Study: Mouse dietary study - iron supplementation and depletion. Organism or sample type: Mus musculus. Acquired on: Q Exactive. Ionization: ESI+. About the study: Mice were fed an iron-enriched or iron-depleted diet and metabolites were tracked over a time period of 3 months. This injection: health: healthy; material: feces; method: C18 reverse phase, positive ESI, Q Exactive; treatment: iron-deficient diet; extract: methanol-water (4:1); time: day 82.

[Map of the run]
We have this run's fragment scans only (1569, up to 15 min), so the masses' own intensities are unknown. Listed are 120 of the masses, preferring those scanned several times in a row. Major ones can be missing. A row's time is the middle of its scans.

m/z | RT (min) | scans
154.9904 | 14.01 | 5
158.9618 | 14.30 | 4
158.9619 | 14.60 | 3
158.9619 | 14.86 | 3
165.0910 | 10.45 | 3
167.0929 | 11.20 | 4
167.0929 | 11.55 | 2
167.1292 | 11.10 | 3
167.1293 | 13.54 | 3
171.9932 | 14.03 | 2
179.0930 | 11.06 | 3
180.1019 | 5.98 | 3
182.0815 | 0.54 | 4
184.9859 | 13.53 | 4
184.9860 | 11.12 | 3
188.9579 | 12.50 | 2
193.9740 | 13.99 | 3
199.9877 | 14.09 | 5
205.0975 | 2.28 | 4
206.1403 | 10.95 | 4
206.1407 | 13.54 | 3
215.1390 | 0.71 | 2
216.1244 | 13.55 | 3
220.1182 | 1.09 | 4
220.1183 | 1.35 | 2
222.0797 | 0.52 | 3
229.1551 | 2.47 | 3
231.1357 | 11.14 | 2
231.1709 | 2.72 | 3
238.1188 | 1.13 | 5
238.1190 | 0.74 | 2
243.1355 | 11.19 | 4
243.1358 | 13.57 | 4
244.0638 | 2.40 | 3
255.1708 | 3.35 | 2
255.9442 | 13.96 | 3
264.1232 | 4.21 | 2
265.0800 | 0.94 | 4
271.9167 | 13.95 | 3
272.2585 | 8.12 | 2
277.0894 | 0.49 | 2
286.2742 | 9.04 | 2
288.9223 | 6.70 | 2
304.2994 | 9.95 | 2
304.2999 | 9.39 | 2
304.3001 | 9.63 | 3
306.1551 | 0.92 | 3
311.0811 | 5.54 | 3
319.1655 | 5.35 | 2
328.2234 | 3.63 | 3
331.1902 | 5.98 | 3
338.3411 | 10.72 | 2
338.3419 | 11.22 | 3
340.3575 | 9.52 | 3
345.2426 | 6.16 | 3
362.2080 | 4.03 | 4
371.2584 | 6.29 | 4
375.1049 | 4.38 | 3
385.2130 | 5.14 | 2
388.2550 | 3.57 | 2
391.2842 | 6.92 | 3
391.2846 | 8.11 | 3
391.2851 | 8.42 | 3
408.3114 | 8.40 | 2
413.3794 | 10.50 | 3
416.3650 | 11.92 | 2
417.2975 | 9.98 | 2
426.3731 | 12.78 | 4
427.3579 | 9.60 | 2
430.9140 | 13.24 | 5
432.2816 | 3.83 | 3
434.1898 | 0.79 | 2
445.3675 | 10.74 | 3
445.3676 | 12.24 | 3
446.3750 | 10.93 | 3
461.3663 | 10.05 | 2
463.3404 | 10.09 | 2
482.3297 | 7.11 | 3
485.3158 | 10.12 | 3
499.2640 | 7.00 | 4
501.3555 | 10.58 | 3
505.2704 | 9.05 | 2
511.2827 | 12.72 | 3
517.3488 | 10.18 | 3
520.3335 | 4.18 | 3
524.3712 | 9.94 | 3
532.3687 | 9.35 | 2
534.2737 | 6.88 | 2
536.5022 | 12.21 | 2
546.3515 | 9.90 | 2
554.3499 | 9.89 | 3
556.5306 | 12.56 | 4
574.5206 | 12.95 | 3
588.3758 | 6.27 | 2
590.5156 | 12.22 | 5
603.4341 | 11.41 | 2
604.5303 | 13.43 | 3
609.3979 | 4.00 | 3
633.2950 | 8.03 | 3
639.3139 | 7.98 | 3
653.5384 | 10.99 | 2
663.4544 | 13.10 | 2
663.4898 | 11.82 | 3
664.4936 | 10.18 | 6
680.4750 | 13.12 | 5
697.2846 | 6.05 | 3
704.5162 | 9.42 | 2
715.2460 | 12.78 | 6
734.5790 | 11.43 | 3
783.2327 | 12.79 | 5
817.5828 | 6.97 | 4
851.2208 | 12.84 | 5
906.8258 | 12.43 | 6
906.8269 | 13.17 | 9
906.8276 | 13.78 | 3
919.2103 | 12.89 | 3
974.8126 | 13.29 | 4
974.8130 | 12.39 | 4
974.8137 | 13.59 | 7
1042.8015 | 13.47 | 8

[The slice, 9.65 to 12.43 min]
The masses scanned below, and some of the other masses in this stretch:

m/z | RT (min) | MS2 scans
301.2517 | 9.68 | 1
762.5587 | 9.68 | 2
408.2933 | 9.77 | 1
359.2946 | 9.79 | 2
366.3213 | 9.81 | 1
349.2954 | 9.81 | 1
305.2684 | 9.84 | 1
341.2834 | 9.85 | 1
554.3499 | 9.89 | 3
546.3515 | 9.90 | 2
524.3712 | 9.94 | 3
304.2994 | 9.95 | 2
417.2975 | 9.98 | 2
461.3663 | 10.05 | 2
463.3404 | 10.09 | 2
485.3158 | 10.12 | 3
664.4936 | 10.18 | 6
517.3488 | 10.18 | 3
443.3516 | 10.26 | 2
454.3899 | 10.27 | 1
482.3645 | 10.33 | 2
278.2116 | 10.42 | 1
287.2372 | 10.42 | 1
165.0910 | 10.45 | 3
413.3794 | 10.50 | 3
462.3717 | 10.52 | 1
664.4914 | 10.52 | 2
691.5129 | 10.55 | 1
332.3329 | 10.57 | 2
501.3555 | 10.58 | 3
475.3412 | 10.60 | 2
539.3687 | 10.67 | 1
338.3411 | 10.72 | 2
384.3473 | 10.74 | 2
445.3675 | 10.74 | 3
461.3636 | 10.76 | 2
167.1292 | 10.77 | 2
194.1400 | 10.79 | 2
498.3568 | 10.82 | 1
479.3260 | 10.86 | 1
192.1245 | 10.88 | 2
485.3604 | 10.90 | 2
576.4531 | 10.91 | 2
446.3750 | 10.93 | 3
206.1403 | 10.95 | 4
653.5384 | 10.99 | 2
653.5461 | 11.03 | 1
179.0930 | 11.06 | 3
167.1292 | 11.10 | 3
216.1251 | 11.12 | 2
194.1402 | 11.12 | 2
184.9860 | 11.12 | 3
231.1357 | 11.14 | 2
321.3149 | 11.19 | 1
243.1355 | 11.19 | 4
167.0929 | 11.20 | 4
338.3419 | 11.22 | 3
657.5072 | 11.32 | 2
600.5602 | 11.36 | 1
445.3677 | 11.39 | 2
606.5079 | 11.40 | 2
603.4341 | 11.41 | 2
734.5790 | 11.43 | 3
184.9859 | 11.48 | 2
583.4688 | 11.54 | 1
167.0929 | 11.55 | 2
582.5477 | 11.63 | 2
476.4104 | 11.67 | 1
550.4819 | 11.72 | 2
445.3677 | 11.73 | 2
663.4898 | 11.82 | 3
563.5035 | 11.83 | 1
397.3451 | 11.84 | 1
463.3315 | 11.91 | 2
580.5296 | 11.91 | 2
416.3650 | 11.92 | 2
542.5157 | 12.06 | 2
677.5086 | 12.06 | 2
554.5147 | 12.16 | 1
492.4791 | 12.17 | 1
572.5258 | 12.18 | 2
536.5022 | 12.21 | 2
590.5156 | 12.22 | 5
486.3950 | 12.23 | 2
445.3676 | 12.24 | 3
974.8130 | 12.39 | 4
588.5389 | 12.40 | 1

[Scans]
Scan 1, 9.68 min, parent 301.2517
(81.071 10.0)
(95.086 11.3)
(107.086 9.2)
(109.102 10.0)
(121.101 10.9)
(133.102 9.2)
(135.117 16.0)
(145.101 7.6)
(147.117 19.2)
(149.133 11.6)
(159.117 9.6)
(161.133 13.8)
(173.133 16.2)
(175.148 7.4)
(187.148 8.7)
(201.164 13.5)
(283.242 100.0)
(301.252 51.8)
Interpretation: Ion formula C21H33O+; adduct and structure open. (p = 1.00). Class: Steroids and steroid derivatives.
Annotated peaks: 81.071 = C6H9+; 95.086 = C7H11+; 107.086 = C8H11+ (C13H22O lost); 109.102 = C8H13+ (C13H20O lost); 121.101 = C9H13+ (C12H20O lost); 133.102 = C10H13+ (C11H20O lost); 135.117 = C10H15+ (C11H18O lost); 145.101 = C11H13+ (C10H20O lost); 147.117 = C11H15+ (C10H18O lost); 149.133 = C11H17+ (C10H16O lost); 159.117 = C12H15+ (C9H18O lost); 161.133 = C12H17+ (C9H16O lost); 173.133 = C13H17+ (C8H16O lost); 175.148 = C13H19+ (C8H14O lost); 187.148 = C14H19+ (C7H14O lost); 201.164 = C15H21+ (C6H12O lost); 283.242 = C21H31+ (H2O lost); 301.252 = C21H33O+ precursor

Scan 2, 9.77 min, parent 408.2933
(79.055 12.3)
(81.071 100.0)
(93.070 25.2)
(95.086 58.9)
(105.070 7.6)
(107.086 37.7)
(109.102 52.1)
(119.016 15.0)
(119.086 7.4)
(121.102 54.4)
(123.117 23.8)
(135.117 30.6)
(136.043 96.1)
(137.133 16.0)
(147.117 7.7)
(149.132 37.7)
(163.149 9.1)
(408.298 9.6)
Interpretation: Likely formula C24H41NO2S ([M+H]+, ion C24H42NO2S+). (p = 0.97). Class: Prenol lipids.
Annotated peaks: 79.055 = C6H7+; 81.071 = C6H9+; 93.070 = C7H9+; 95.086 = C7H11+; 105.070 = C8H9+; 107.086 = C8H11+; 109.102 = C8H13+; 119.016 = C4H7O2S+; 119.086 = C9H11+; 121.102 = C9H13+; 123.117 = C9H15+; 135.117 = C10H15+; 136.043 = C4H10NO2S+; 137.133 = C10H17+; 147.117 = C11H15+; 149.132 = C11H17+; 163.149 = C12H19+; 408.298 = C24H42NO2S+ precursor
Ranked candidates for C24H41NO2S [M+H]+: COC(=O)C(N)CSCC=C(C)CCC=C(C)CCC=C(C)CCC=C(C)C (37%); COC(=O)C(CS)NCC=C(C)CCC=C(C)CCC=C(C)CCC=C(C)C (4%); COC(=O)C(N)CSC(C=C(C)CCC=C(C)C)CC=C(C)CCC=C(C)C (3%); something else (56%)

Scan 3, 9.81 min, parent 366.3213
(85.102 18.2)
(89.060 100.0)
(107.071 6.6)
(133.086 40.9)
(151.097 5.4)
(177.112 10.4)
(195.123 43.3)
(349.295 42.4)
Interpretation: Likely formula C19H40O5 ([M+NH4]+, ion C19H44NO5+). (p = 0.99). Class: Organooxygen compounds.
Annotated peaks: 85.102 = C6H13+; 107.071 = C4H11O3+; 151.097 = C6H15O4+; 195.123 = C8H19O5+ (C11H25N lost); 349.295 = C19H41O5+ (NH3 lost)
Ranked candidates for C19H40O5 [M+NH4]+: 2-[2-[2-(2-undecoxyethoxy)ethoxy]ethoxy]ethanol, CCCCCCCCCCCOCCOCCOCCOCCO (49%); something else (51%)

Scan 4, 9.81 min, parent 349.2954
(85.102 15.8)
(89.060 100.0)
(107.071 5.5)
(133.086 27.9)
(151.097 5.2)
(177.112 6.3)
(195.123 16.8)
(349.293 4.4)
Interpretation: Elutes with scan 3, and the two masses fit one molecule, C19H40O5, as [M+NH4]+ there and [M+H]+ here. So this ion is probably C19H41O5+.
Annotated peaks: 85.102 = C6H13+; 107.071 = C4H11O3+; 151.097 = C6H15O4+ (C13H26O lost); 195.123 = C8H19O5+ (C11H22 lost); 349.293 = C19H41O5+ precursor

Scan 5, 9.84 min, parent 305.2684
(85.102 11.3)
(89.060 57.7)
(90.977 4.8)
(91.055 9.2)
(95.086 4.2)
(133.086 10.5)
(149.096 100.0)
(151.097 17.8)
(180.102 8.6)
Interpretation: Ion formula C17H37O4+; adduct and structure open.

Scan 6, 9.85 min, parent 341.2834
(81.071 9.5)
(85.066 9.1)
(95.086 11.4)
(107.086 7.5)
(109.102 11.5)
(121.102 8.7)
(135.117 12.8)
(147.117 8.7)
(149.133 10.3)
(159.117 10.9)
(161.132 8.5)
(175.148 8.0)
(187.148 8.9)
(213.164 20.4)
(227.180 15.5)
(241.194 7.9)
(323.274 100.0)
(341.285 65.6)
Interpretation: Ion formula C24H37O+; adduct and structure open. (p = 1.00). Class: Steroids and steroid derivatives.
Annotated peaks: 81.071 = C6H9+; 85.066 = C5H9O+; 95.086 = C7H11+; 107.086 = C8H11+; 109.102 = C8H13+; 121.102 = C9H13+; 135.117 = C10H15+; 147.117 = C11H15+ (C13H22O lost); 149.133 = C11H17+ (C13H20O lost); 159.117 = C12H15+ (C12H22O lost); 161.132 = C12H17+ (C12H20O lost); 175.148 = C13H19+ (C11H18O lost); 187.148 = C14H19+ (C10H18O lost); 213.164 = C16H21+ (C8H16O lost); 227.180 = C17H23+ (C7H14O lost); 323.274 = C24H35+ (H2O lost); 341.285 = C24H37O+ precursor

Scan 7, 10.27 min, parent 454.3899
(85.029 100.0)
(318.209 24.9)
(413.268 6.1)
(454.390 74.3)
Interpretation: Lipid: CAR 20:1 (C27H51NO4, [M+H]+).
Annotated peaks: 85.029 = C4H5O2+; 454.390 = C27H52NO4+ precursor

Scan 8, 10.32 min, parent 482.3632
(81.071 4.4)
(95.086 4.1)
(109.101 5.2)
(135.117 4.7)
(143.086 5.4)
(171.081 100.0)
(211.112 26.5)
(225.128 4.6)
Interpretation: Ion formula probably C31H48NO3+. (p = 0.69).
Annotated peaks: 81.071 = C6H9+; 95.086 = C7H11+; 109.101 = C8H13+; 135.117 = C10H15+; 143.086 = C11H11+; 171.081 = C12H11O+; 211.112 = C15H15O+; 225.128 = C16H17O+

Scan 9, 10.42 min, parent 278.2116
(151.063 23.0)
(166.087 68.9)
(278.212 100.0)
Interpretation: 2-Ethylhexyl 4-(dimethylamino)benzoate, CCCCC(CC)COC(=O)c1ccc(N(C)C)cc1; C17H27NO2, [M+H]+. No standard was run. (p = 0.93). Class: Benzene and substituted derivatives.
Annotated peaks: 151.063 = C8H9NO2+•; 166.087 = C9H12NO2+ (C8H16 lost); 278.212 = C17H28NO2+ precursor
Ranked candidates for C17H27NO2 [M+H]+: 2-Ethylhexyl 4-(dimethylamino)benzoate, CCCCC(CC)COC(=O)c1ccc(N(C)C)cc1 (93%); something else (7%)

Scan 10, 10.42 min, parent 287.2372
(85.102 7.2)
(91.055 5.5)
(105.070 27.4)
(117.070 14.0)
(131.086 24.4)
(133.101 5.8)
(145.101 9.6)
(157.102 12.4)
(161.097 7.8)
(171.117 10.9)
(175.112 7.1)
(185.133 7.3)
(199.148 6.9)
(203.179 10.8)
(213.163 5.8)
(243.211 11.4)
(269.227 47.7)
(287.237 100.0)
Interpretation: Ion formula C20H31O+; adduct and structure open. (p = 1.00).
Annotated peaks: 85.102 = C6H13+; 91.055 = C7H7+ (C13H24O lost); 105.070 = C8H9+ (C12H22O lost); 117.070 = C9H9+ (C11H22O lost); 131.086 = C10H11+ (C10H20O lost); 133.101 = C10H13+ (C10H18O lost); 145.101 = C11H13+ (C9H18O lost); 157.102 = C12H13+ (C8H18O lost); 161.097 = C11H13O+ (C9H18 lost); 171.117 = C13H15+ (C7H16O lost); 175.112 = C12H15O+ (C8H16 lost); 185.133 = C14H17+ (C6H14O lost); 199.148 = C15H19+ (C5H12O lost); 203.179 = C15H23+ (C5H8O lost); 243.211 = C18H27+ (C2H4O lost); 269.227 = C20H29+ (H2O lost); 287.237 = C20H31O+ precursor

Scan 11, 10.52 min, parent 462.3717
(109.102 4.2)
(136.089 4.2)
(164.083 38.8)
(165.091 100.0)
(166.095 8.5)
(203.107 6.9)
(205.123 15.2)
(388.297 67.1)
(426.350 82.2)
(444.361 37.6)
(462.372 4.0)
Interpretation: Formula only (level 4): ion C25H53NO4P+; adduct uncertain.
Annotated peaks: 109.102 = C8H13+; 388.297 = C21H43NO3P+ (C4H10O lost); 444.361 = C25H51NO3P+ (H2O lost); 462.372 = C25H53NO4P+ precursor

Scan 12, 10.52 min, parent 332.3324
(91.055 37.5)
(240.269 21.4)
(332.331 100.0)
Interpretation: [M]+ of C23H42N; a weak lead is Benzyl-dimethyl-tetradecylammonium, CCCCCCCCCCCCCC[N+](C)(C)Cc1ccccc1 or something close to it. (p = 0.64). Class: Benzene and substituted derivatives.
Annotated peaks: 91.055 = C7H7+; 240.269 = C16H34N+ (C7H8 lost); 332.331 = C23H42N+ precursor

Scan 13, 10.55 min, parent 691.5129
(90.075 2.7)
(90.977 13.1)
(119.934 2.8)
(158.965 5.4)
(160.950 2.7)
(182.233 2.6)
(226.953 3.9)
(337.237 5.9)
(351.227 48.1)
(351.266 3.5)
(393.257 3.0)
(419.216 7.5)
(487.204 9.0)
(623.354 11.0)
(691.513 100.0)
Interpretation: Ion formula probably C39H72NaO8+. Another ion of the same compound would help confirm this.

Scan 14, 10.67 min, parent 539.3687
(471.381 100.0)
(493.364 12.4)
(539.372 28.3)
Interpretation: Formula only (level 4): C29H50N2O7, [M+H]+.
Annotated peaks: 493.364 = C28H49N2O5+ (CH2O2 lost); 539.372 = C29H51N2O7+ precursor

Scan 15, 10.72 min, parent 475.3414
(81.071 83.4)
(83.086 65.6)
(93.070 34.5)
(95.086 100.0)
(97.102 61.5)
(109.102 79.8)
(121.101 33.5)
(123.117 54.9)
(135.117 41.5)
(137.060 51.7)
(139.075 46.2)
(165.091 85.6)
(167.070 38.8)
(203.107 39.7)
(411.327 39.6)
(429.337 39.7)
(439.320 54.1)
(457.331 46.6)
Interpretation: Ion formula probably C29H47O5+. (p = 0.84).
Annotated peaks: 81.071 = C6H9+; 83.086 = C6H11+; 93.070 = C7H9+; 95.086 = C7H11+; 97.102 = C7H13+; 109.102 = C8H13+; 121.101 = C9H13+; 123.117 = C9H15+; 135.117 = C10H15+; 137.060 = C8H9O2+; 139.075 = C8H11O2+; 165.091 = C10H13O2+; 167.070 = C9H11O3+; 203.107 = C13H15O2+; 411.327 = C28H43O2+ (CH2O2 + H2O lost); 429.337 = C28H45O3+ (CH2O2 lost); 439.320 = C29H43O3+ (2 H2O lost); 457.331 = C29H45O4+ (H2O lost)

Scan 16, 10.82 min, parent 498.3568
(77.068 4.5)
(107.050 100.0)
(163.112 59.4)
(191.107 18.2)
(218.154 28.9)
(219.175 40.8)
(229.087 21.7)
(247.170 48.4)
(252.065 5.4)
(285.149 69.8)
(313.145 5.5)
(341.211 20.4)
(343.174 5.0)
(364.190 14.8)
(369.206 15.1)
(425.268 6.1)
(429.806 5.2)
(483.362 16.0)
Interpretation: Ion formula C31H48NO4+; adduct and structure open. (p = 0.98).
Annotated peaks: 107.050 = C7H7O+; 163.112 = C11H15O+; 191.107 = C12H15O2+; 218.154 = C14H20NO+; 219.175 = C15H23O+; 229.087 = C14H13O3+; 247.170 = C16H23O2+; 285.149 = C18H21O3+; 313.145 = C19H21O4+ (C12H27N lost); 341.211 = C22H29O3+ (C9H19NO lost); 369.206 = C23H29O4+ (C8H19N lost)

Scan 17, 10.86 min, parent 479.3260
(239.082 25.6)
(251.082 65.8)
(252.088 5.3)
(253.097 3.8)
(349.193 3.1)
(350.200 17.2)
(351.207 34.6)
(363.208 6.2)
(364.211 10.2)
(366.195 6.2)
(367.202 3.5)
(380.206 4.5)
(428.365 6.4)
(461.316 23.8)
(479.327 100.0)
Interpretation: Neutral losses: H2O to 461.316. Tentative formulas, best first: C30H43N2O3+, score 0.65. The first would be C30H42N2O3 as [M+H]+. If C30H43N2O3+: fragments: 461.316 C30H41N2O2+, 367.202 C22H27N2O3+, 363.208 C23H27N2O2+, 351.207 C22H27N2O2+, 349.193 C22H25N2O2+, 253.097 C15H13N2O2+, 251.082 C15H11N2O2+, 239.082 C14H11N2O2+. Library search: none.

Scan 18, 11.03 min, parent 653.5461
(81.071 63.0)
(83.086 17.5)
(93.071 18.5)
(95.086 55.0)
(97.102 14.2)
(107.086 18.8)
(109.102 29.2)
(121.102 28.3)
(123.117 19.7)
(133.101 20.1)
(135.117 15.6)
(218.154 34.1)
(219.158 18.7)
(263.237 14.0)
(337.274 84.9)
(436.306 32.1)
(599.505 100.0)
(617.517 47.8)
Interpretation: Fragments with one fitting formula: 135.117 C10H15+, 133.101 C10H13+, 123.117 C9H15+, 121.102 C9H13+, 109.102 C8H13+, 107.086 C8H11+, 97.102 C7H13+, 95.086 C7H11+, 93.071 C7H9+, 83.086 C6H11+, 81.071 C6H9+. Formula: undetermined. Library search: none.

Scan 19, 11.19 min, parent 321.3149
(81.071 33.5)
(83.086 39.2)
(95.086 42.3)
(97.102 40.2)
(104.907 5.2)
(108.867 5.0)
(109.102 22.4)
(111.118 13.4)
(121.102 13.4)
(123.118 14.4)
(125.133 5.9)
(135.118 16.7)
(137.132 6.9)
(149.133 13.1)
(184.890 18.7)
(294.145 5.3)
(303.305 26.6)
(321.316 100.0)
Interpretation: Ion formula C22H41O+; adduct and structure open. (p = 1.00). Class: Fatty Acyls. May be an in-source fragment.
Annotated peaks: 81.071 = C6H9+; 83.086 = C6H11+; 95.086 = C7H11+; 97.102 = C7H13+; 109.102 = C8H13+; 111.118 = C8H15+; 121.102 = C9H13+; 123.118 = C9H15+ (C13H26O lost); 125.133 = C9H17+ (C13H24O lost); 135.118 = C10H15+ (C12H26O lost); 137.132 = C10H17+ (C12H24O lost); 149.133 = C11H17+ (C11H24O lost); 303.305 = C22H39+ (H2O lost); 321.316 = C22H41O+ precursor

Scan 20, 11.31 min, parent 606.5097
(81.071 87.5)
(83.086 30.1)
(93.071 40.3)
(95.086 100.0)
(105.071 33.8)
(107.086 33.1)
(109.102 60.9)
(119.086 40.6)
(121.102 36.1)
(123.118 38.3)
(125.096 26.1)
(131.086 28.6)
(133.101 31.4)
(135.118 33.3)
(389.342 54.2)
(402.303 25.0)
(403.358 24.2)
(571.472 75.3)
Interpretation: Likely formula C37H64O5 ([M+NH4]+, ion C37H68NO5+). (p = 0.71).
Annotated peaks: 81.071 = C6H9+; 83.086 = C6H11+; 93.071 = C7H9+; 95.086 = C7H11+; 105.071 = C8H9+; 107.086 = C8H11+; 109.102 = C8H13+; 119.086 = C9H11+; 121.102 = C9H13+; 123.118 = C9H15+; 125.096 = C8H13O+; 131.086 = C10H11+; 133.101 = C10H13+; 135.118 = C10H15+; 389.342 = C26H45O2+; 403.358 = C27H47O2+; 571.472 = C37H63O4+ (H2O + NH3 lost)

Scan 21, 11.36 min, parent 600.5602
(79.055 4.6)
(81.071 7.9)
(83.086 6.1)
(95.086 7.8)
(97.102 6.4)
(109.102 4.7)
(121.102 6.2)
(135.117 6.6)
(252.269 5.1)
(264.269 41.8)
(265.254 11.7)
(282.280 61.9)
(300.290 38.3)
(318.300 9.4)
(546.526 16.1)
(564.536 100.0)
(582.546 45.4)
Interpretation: Likely formula C36H73NO5 ([M+H]+, ion C36H74NO5+). (p = 0.96).
Annotated peaks: 79.055 = C6H7+; 81.071 = C6H9+; 83.086 = C6H11+; 95.086 = C7H11+; 97.102 = C7H13+; 109.102 = C8H13+; 121.102 = C9H13+; 135.117 = C10H15+; 252.269 = C17H34N+; 264.269 = C18H34N+; 265.254 = C18H33O+; 282.280 = C18H36NO+; 300.290 = C18H38NO2+; 318.300 = C18H40NO3+; 546.526 = C36H68NO2+ (3 H2O lost); 564.536 = C36H70NO3+ (2 H2O lost); 582.546 = C36H72NO4+ (H2O lost)

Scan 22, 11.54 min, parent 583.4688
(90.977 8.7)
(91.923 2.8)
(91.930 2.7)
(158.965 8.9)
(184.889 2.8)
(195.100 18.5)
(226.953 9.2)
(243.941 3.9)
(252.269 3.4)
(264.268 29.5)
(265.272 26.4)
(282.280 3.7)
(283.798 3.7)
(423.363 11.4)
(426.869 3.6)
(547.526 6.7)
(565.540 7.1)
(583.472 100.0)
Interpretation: Ion formula probably C36H64NaO4+. Another ion of the same compound would help confirm this.

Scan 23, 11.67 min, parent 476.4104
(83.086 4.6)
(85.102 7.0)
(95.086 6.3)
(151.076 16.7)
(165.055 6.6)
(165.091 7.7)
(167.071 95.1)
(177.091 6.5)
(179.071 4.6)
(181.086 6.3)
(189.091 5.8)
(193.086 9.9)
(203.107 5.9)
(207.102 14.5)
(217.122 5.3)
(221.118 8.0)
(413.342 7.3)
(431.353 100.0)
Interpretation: Level 4: C30H53NO3 | [M+H]+.
Annotated peaks: 83.086 = C6H11+; 85.102 = C6H13+; 95.086 = C7H11+; 151.076 = C9H11O2+; 165.055 = C9H9O3+; 165.091 = C10H13O2+; 167.071 = C9H11O3+; 177.091 = C11H13O2+; 179.071 = C10H11O3+; 181.086 = C10H13O3+; 189.091 = C12H13O2+; 193.086 = C11H13O3+; 203.107 = C13H15O2+; 207.102 = C12H15O3+; 221.118 = C13H17O3+; 413.342 = C28H45O2+; 431.353 = C28H47O3+ (C2H7N lost)

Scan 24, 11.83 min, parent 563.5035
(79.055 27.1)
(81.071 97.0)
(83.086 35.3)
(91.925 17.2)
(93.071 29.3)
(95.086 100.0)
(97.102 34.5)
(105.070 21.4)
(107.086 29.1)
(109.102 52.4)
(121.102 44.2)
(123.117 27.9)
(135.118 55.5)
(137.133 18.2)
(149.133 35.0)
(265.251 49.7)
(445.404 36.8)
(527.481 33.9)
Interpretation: Ion formula probably C36H67O4+. (p = 0.80).
Annotated peaks: 79.055 = C6H7+; 81.071 = C6H9+; 83.086 = C6H11+; 93.071 = C7H9+; 95.086 = C7H11+; 97.102 = C7H13+; 105.070 = C8H9+; 107.086 = C8H11+; 109.102 = C8H13+; 121.102 = C9H13+; 123.117 = C9H15+; 135.118 = C10H15+; 137.133 = C10H17+; 149.133 = C11H17+; 445.404 = C30H53O2+ (C6H14O2 lost); 527.481 = C36H63O2+ (2 H2O lost)

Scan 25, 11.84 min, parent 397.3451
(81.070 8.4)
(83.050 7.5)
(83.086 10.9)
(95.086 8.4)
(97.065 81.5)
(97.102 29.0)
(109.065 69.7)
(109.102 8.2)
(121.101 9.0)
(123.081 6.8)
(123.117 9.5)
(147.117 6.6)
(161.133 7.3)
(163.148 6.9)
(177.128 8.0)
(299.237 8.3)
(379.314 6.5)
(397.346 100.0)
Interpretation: Likely formula C28H44O ([M+H]+, ion C28H45O+). (p = 0.95). Class: Steroids and steroid derivatives.
Annotated peaks: 81.070 = C6H9+; 83.050 = C5H7O+; 83.086 = C6H11+; 95.086 = C7H11+; 97.065 = C6H9O+; 97.102 = C7H13+; 109.065 = C7H9O+; 109.102 = C8H13+; 121.101 = C9H13+; 123.081 = C8H11O+; 123.117 = C9H15+; 147.117 = C11H15+; 161.133 = C12H17+; 163.148 = C12H19+; 177.128 = C12H17O+; 299.237 = C21H31O+ (C7H14 lost); 397.346 = C28H45O+ precursor

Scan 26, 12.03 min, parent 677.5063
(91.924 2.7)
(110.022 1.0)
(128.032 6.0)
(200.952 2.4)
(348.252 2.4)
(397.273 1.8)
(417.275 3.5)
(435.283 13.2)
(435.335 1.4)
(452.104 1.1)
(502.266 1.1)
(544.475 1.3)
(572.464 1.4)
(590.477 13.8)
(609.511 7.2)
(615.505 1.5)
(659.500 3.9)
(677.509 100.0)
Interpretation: Likely formula C37H70N2O7 ([M+Na]+, ion C37H70N2NaO7+). (p = 0.94).
Annotated peaks: 110.022 = C3H5NNaO2+; 128.032 = C3H7NNaO3+; 348.252 = C19H35NNaO3+; 417.275 = C22H38N2NaO4+; 435.283 = C22H40N2NaO5+; 544.475 = C35H62NO3+; 572.464 = C34H63NNaO4+ (C3H7NO3 lost); 609.511 = C37H69O6+ (HN2NaO lost); 659.500 = C37H68N2NaO6+ (H2O lost); 677.509 = C37H70N2NaO7+ precursor
Ranked candidates for C37H70N2O7 [M+Na]+: CC(C)CCCCCCCCCCCC(=O)OC(CCCCCCCCCCCC(C)C)CC(=O)NCC(=O)NC(CO)C(=O)O (50%); NAGlySer 15:0/17:0, CCCCCCCCCCCCCCC(=O)OC(CCCCCCCC)CCCCCCCC(=O)NCC(=O)NC(CO)C(=O)O (11%); CCCC(C)CCCCCCCCCC(CC(=O)NCC(=O)NC(CO)C(=O)O)OC(=O)CCCCCCCCCCCC(C)C (4%); something else (35%)

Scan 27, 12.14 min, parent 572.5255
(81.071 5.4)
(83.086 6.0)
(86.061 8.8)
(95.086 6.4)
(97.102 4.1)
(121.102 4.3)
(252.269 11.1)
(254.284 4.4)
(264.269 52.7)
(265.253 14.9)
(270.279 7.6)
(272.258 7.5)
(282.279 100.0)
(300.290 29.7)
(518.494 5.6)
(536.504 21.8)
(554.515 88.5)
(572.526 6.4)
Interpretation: A weak lead: Cer 34:0;O4, C34H69NO5, [M+H]+. (p = 0.57).
Annotated peaks: 81.071 = C6H9+; 83.086 = C6H11+; 86.061 = C4H8NO+; 95.086 = C7H11+; 97.102 = C7H13+; 121.102 = C9H13+; 252.269 = C17H34N+; 254.284 = C17H36N+; 264.269 = C18H34N+; 265.253 = C18H33O+; 270.279 = C17H36NO+; 272.258 = C16H34NO2+; 282.279 = C18H36NO+; 300.290 = C18H38NO2+; 518.494 = C34H64NO2+ (3 H2O lost); 536.504 = C34H66NO3+ (2 H2O lost); 554.515 = C34H68NO4+ (H2O lost); 572.526 = C34H70NO5+ precursor

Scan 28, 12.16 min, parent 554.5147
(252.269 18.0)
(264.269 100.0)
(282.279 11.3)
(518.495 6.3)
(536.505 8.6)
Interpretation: Comes out with scan 27, and together they fit one molecule, C34H69NO5, as [M+H]+ there and [M+H-H2O]+ here. The ion is then C34H68NO4+.
Annotated peaks: 252.269 = C17H34N+; 264.269 = C18H34N+; 282.279 = C18H36NO+; 518.495 = C34H64NO2+ (2 H2O lost); 536.505 = C34H66NO3+ (H2O lost)

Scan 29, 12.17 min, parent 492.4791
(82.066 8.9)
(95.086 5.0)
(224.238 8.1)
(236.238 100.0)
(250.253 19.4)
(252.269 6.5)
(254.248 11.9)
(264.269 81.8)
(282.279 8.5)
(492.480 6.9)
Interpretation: [M+H-H2O]+ of Cer 32:1;O2, C32H63NO3 (rule-based lipid annotation).
Annotated peaks: 82.066 = C5H8N+; 95.086 = C7H11+; 224.238 = C15H30N+; 236.238 = C16H30N+; 250.253 = C17H32N+; 252.269 = C17H34N+; 254.248 = C16H32NO+; 264.269 = C18H34N+; 282.279 = C18H36NO+; 492.480 = C32H62NO2+ precursor

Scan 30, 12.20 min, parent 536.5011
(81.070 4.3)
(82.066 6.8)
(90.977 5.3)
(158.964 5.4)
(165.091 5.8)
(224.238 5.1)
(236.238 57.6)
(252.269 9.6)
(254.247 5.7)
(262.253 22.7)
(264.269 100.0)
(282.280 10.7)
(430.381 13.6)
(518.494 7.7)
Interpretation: Lipid: Cer 34:2;O2 (C34H65NO3, [M+H]+).
Annotated peaks: 81.070 = C6H9+; 82.066 = C5H8N+; 165.091 = C10H13O2+; 224.238 = C15H30N+; 236.238 = C16H30N+; 252.269 = C17H34N+; 262.253 = C18H32N+; 264.269 = C18H34N+; 282.280 = C18H36NO+; 518.494 = C34H64NO2+ (H2O lost)

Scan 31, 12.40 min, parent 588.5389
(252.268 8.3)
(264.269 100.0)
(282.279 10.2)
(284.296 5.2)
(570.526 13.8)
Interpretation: A weak lead: Cer 38:4;O2, C38H69NO3, [M+H]+. (p = 0.61).
Annotated peaks: 252.268 = C17H34N+; 264.269 = C18H34N+; 282.279 = C18H36NO+; 284.296 = C18H38NO+; 570.526 = C38H68NO2+ (H2O lost)

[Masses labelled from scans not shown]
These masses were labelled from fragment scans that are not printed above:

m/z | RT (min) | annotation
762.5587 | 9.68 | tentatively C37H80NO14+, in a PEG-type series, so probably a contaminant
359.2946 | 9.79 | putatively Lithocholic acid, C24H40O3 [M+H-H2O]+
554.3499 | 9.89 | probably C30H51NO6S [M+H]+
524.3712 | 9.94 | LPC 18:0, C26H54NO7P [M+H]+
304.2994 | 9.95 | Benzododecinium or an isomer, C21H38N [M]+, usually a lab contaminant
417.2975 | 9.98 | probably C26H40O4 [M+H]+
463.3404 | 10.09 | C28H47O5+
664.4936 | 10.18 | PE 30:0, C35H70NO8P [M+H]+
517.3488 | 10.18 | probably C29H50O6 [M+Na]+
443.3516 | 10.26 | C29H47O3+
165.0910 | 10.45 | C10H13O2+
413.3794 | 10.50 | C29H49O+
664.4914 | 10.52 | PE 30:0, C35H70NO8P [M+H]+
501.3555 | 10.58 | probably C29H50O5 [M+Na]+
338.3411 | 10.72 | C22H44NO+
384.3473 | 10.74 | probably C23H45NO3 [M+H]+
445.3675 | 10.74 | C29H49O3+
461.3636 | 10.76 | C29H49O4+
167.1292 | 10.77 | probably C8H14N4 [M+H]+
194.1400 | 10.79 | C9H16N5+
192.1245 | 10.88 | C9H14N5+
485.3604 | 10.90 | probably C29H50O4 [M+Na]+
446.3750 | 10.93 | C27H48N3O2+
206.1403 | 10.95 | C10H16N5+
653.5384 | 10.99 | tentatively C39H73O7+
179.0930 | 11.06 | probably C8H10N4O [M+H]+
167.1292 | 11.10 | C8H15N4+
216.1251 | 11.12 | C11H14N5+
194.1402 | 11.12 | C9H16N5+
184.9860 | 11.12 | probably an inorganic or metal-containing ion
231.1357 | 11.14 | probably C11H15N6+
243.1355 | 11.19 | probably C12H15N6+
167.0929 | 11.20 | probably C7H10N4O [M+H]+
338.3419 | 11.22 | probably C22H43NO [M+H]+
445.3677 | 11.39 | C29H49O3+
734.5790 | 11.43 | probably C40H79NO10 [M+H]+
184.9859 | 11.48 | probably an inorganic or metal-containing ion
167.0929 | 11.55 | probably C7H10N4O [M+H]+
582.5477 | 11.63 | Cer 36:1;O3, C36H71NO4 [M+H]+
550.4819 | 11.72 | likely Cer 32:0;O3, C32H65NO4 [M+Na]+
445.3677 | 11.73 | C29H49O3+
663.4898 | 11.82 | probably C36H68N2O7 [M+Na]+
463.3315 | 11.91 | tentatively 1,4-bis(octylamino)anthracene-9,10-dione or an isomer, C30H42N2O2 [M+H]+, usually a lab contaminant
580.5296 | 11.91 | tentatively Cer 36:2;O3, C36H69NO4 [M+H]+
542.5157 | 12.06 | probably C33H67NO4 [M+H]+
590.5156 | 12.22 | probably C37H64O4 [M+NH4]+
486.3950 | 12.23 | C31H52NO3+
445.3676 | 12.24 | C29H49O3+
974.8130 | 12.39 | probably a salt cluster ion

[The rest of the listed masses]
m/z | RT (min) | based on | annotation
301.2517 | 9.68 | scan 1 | C21H33O+
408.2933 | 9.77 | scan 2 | probably C24H41NO2S [M+H]+
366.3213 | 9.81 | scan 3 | probably C19H40O5 [M+NH4]+
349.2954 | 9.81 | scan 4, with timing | probably [M+H]+ of the molecule that gives 366.3213 (C19H40O5)
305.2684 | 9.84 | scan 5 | probably C17H37O4+
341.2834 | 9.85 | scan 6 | C24H37O+
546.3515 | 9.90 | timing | probably [M+Na]+ of the molecule that gives 524.3712 (LPC 18:0)
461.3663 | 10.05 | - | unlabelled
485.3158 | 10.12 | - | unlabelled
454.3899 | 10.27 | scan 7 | CAR 20:1, C27H51NO4 [M+H]+
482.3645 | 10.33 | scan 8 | tentatively C31H48NO3+
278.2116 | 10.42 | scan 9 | 2-Ethylhexyl 4-(dimethylamino)benzoate, C17H27NO2 [M+H]+
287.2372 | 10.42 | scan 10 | C20H31O+
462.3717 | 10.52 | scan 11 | C25H53NO4P+
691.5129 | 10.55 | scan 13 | tentatively C39H72NaO8+
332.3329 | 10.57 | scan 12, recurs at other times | tentatively Benzyl-dimethyl-tetradecylammonium or an isomer, C23H42N [M]+, usually a lab contaminant (perhaps background, or a peak's tail)
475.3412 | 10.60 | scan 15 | tentatively C29H47O5+
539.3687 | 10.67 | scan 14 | probably C29H50N2O7 [M+H]+
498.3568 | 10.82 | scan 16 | C31H48NO4+
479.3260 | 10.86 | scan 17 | unlabelled
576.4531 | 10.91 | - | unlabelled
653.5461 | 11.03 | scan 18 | unlabelled
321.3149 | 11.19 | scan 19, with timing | probably [M+H-NH3]+ of the molecule that gives 338.3419 (C22H43NO)
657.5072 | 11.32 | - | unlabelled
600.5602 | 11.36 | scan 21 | probably C36H73NO5 [M+H]+
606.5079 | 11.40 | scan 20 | probably C37H64O5 [M+NH4]+
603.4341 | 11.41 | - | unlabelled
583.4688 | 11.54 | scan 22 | tentatively C36H64NaO4+
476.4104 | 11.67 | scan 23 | probably C30H53NO3 [M+H]+
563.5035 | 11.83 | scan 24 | tentatively C36H67O4+
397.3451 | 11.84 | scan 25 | probably C28H44O [M+H]+
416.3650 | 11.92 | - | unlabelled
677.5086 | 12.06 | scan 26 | probably C37H70N2O7 [M+Na]+
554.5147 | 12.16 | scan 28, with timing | probably [M+H-H2O]+ of the molecule that gives 572.5258 (tentatively Cer 34:0;O4)
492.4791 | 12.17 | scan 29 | Cer 32:1;O2, C32H63NO3 [M+H-H2O]+
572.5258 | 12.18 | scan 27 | tentatively Cer 34:0;O4, C34H69NO5 [M+H]+
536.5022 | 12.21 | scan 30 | Cer 34:2;O2, C34H65NO3 [M+H]+
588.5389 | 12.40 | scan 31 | tentatively Cer 38:4;O2, C38H69NO3 [M+H]+

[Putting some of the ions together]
- At 9.81 min, 2 masses probably come from one molecule, C19H40O5: 366.3213 [M+NH4]+ and 349.2954 [M+H]+.
- At 9.94 min, 2 masses probably come from one molecule, LPC 18:0 (C26H54NO7P): 524.3712 [M+H]+ and 546.3515 [M+Na]+.
- At 11.22 min, 2 masses probably come from one molecule, C22H43NO: 338.3419 [M+H]+ and 321.3149 [M+H-NH3]+.
- At 12.18 min, 2 masses probably come from one molecule, tentatively Cer 34:0;O4 (C34H69NO5): 572.5258 [M+H]+ and 554.5147 [M+H-H2O]+.